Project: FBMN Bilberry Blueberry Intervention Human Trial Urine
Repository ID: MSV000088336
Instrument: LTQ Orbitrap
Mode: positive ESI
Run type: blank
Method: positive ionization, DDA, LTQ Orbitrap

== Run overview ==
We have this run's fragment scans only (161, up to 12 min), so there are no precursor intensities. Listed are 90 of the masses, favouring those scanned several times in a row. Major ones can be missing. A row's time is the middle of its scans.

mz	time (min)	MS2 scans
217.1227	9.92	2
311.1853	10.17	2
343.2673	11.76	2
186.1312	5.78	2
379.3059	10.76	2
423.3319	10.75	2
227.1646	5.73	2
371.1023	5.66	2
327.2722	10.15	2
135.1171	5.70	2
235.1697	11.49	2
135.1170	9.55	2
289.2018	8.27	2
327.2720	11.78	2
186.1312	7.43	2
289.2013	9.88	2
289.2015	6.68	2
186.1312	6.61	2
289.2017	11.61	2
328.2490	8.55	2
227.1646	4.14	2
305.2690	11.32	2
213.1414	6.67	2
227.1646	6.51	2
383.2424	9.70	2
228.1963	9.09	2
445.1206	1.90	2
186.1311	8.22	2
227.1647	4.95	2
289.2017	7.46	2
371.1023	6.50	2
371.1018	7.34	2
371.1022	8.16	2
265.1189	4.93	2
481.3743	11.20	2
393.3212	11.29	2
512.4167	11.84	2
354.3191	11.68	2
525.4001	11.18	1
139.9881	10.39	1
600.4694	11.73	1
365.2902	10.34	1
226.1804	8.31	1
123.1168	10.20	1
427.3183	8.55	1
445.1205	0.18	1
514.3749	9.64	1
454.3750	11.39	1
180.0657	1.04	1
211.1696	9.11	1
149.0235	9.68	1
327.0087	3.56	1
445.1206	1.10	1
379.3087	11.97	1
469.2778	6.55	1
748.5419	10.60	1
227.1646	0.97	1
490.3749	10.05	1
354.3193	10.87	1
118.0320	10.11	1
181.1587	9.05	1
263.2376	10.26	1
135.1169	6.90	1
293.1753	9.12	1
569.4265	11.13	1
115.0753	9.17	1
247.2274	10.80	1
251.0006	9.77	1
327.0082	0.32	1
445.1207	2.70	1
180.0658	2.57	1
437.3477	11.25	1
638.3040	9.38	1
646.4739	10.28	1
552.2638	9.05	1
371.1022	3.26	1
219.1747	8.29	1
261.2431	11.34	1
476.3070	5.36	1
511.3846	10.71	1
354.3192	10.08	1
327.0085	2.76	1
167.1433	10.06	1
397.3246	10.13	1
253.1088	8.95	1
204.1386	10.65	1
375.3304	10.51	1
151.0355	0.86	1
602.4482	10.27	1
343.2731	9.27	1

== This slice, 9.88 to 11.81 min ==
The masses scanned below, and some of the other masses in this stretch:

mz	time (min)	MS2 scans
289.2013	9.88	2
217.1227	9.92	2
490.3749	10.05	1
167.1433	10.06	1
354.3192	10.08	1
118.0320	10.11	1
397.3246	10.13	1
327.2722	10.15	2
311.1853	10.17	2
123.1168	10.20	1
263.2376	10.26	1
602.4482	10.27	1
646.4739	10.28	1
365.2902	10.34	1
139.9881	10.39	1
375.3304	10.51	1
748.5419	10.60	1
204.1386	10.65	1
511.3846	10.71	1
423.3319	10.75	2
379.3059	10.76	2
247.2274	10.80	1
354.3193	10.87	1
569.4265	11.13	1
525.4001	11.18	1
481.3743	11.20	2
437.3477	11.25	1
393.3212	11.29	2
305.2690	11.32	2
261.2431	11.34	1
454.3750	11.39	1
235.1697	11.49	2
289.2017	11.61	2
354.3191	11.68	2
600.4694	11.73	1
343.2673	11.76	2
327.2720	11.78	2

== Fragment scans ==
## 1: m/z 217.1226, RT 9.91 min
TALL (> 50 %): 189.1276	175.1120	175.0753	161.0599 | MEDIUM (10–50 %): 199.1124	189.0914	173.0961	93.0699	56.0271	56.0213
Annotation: Best ion formula, uncertain: C14H17O2+.
Assigned peaks: 93.0699 = C7H9+ | 161.0599 = C10H9O2+ loss of C4H8 | 173.0961 = C12H13O+ loss of C2H4O | 175.0753 = C11H11O2+ loss of C3H6 | 175.1120 = C12H15O+ loss of C2H2O | 189.0914 = C12H13O2+ loss of C2H4 | 189.1276 = C13H17O+ loss of CO

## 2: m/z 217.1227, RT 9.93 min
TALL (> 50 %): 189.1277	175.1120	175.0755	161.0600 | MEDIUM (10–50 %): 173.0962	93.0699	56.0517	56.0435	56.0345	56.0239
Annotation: Best ion formula, uncertain: C14H17O2+.
Assigned peaks: 93.0699 = C7H9+ | 161.0600 = C10H9O2+ loss of C4H8 | 173.0962 = C12H13O+ loss of C2H4O | 175.0755 = C11H11O2+ loss of C3H6 | 175.1120 = C12H15O+ loss of C2H2O | 189.1277 = C13H17O+ loss of CO

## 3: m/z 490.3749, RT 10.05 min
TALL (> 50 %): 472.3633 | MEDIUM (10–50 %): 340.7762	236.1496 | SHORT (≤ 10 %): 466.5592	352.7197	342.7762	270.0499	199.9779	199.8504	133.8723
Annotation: Mass differences fit H2O to 472.3633. Tentative formulas, best first: C26H52NO7+ 0.14.

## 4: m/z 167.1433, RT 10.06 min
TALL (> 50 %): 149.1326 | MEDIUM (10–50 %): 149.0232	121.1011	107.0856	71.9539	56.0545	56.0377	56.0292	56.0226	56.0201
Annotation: Best ion formula, uncertain: C11H19O+. Much of the strong signal is not assigned to this ion.

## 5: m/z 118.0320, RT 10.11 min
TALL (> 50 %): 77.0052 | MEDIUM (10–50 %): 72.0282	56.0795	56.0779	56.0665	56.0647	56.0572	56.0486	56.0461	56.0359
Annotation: Best ion formula, uncertain: C4H8NOS+. Much of the strong signal is not assigned to this ion.

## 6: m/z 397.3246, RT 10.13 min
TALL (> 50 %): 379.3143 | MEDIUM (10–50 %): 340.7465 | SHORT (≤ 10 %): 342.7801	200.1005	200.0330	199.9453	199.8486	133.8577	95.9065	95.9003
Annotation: Mass differences fit H2O to 379.3143. Tentative formulas, best first: C23H45N2OS+ 0.13.

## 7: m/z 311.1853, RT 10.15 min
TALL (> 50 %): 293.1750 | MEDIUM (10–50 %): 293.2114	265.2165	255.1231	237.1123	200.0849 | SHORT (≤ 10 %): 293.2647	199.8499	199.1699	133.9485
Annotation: Best ion formula, uncertain: C17H27O5+.
Assigned peaks: 237.1123 = C13H17O4+ loss of C4H10O | 255.1231 = C13H19O5+ loss of C4H8 | 293.1750 = C17H25O4+ loss of H2O

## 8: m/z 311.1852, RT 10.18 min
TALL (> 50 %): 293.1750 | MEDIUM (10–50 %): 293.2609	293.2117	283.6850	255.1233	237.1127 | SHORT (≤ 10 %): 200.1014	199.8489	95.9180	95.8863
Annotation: Best ion formula, uncertain: C17H27O5+.

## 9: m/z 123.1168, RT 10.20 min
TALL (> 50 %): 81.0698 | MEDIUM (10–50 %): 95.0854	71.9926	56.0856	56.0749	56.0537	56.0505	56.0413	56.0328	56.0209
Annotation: Best ion formula, uncertain: C9H15+. Much of the strong signal is not assigned to this ion.

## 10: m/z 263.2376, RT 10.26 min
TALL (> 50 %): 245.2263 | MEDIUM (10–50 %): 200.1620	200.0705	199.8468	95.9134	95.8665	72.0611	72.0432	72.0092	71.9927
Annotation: Mass differences fit H2O to 245.2263.

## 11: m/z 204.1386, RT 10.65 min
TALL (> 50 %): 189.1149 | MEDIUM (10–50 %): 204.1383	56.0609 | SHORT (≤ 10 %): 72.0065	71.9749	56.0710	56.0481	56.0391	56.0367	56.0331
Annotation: Tentative formulas, best first: C13H18NO+ 0.14.

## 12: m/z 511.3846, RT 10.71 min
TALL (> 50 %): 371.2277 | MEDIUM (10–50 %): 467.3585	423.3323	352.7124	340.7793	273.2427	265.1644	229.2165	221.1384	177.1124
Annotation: Tentative formulas, best first: C27H51N4O5+ 0.21.

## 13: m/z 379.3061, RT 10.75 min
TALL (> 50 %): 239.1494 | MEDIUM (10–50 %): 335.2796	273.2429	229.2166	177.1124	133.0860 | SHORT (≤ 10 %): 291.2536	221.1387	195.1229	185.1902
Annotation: The ion is C20H43O6+.

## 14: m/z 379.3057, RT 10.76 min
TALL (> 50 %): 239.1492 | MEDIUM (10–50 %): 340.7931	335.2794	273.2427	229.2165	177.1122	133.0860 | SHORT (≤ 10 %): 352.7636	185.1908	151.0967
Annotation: Ion C20H43O6+, likely [M+H]+ of C20H42O6; structure open. Class: Organooxygen compounds.
Assigned peaks: 133.0860 = C6H13O3+ | 151.0967 = C6H15O4+ | 177.1122 = C8H17O4+ | 229.2165 = C14H29O2+ | 239.1492 = C10H23O6+ | 273.2427 = C16H33O3+ | 335.2794 = C18H39O5+ loss of C2H4O
Ranked candidates for C20H42O6 [M+H]+: 2-[2-[2-[2-(2-decoxyethoxy)ethoxy]ethoxy]ethoxy]ethanol, CCCCCCCCCCOCCOCCOCCOCCOCCO, p=52% | CCCCCCC(C)CCOCCOCCOCCOCCOCCO, p=4% | something else, p=44%

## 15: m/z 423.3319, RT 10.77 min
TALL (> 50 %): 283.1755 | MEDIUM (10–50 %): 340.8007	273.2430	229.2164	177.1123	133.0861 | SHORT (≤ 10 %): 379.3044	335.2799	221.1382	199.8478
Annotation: Tentative formulas, best first: C22H47O7+ 0.55. Top candidate: [M+H]+ of C22H46O7. Assuming C22H47O7+: assigned ions: 379.3044 C20H43O6+, 283.1755 C12H27O7+, 229.2164 C14H29O2+, 221.1382 C10H21O5+, 177.1123 C8H17O4+, 133.0861 C6H13O3+.

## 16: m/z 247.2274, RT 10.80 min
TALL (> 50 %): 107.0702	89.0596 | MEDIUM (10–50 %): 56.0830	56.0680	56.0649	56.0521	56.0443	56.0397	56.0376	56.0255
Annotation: Unknown.

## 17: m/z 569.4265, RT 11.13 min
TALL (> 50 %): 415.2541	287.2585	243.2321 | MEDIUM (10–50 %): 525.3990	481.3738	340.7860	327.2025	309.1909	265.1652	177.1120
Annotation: Tentative formulas, best first: C30H57N4O6+ 0.32.

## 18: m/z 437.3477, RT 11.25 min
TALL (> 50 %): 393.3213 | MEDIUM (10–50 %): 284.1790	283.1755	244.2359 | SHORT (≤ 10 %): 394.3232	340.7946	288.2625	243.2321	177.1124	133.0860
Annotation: Tentative formulas, best first: C24H45N4O3+ 0.23.

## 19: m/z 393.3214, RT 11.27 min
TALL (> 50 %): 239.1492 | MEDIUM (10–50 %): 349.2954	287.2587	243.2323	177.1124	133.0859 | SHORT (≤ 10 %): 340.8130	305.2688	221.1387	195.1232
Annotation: Ion C21H45O6+, likely [M+H]+ of C21H44O6; structure open. This scan alone may not settle the call.
Assigned peaks: 195.1232 = C8H19O5+ | 239.1492 = C10H23O6+ | 305.2688 = C17H37O4+ loss of C4H8O2
Ranked candidates for C21H44O6 [M+H]+: 2-[2-[2-[2-(2-undecoxyethoxy)ethoxy]ethoxy]ethoxy]ethanol, CCCCCCCCCCCOCCOCCOCCOCCOCCO, p=15% | CCCC(CCCCC(C)C)OCCOCCOCCOCCOCCO, p=4% | CCCCCCCC(C)CCOCCOCCOCCOCCOCCO, p=4% | CCCCCCCCCC(C)OCCOCCOCCOCCOCCO, p=3% | CCCCCCCCC(CC)OCCOCCOCCOCCOCCO, p=3% | something else, p=71%

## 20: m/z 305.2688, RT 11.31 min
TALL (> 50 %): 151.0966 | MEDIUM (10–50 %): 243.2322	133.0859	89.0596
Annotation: [M+H]+ of C17H36O4; a weak lead is 2-[2-(2-undecoxyethoxy)ethoxy]ethanol, CCCCCCCCCCCOCCOCCOCCO or something close to it. Class: Organooxygen compounds.
Assigned peaks: 151.0966 = C6H15O4+ | 243.2322 = C15H31O2+ loss of C2H6O2

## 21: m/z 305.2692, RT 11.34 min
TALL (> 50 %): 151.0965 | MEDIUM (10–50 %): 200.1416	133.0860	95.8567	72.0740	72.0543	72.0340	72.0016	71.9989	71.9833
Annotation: The ion is C17H37O4+. This scan alone may not settle the call.

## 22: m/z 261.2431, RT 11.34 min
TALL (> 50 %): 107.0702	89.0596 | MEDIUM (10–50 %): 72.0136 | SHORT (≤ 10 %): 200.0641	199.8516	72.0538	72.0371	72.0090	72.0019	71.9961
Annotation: Tentative formulas, best first: C15H33O3+ 0.14.

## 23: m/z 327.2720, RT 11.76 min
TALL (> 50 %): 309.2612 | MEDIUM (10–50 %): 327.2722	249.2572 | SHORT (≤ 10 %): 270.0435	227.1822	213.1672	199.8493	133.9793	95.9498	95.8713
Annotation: Mass differences fit H2O to 309.2612. Tentative formulas, best first: C20H39OS+ 0.09.

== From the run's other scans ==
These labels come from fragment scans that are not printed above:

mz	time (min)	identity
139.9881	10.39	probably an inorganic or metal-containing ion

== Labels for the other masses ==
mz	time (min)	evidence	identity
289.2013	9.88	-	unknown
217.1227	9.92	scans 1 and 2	tentatively C14H17O2+
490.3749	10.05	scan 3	unknown
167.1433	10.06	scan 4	tentatively C11H19O+ (the spectrum may be mixed)
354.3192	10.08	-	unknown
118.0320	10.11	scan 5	tentatively C4H8NOS+ (the spectrum may be mixed)
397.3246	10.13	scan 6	unknown
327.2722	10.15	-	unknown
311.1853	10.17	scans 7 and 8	tentatively C17H27O5+
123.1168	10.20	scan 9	tentatively C9H15+ (the spectrum may be mixed)
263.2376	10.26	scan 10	unknown
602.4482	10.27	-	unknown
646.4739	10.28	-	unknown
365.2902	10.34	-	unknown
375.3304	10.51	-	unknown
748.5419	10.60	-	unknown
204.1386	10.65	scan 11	unknown
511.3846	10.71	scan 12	unknown
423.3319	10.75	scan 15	unknown
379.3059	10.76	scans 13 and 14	probably C20H42O6 [M+H]+
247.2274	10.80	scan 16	unknown
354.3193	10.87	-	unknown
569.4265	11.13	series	probably a PEG-type polymer or detergent, in a series with steps of C2H4O
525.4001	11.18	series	probably a PEG-type polymer or detergent, in a series with steps of C2H4O
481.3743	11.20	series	probably a PEG-type polymer or detergent, in a series with steps of C2H4O
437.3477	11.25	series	probably a PEG-type polymer or detergent, in a series with steps of C2H4O
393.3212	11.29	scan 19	probably C21H44O6 [M+H]+, in a PEG-type series, so probably a contaminant
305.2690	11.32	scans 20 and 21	tentatively 2-[2-(2-undecoxyethoxy)ethoxy]ethanol or an isomer, C17H36O4 [M+H]+, usually a lab contaminant
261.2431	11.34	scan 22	unknown
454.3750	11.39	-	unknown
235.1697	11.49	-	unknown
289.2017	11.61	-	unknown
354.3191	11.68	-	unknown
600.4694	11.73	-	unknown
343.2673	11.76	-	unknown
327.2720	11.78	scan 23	unknown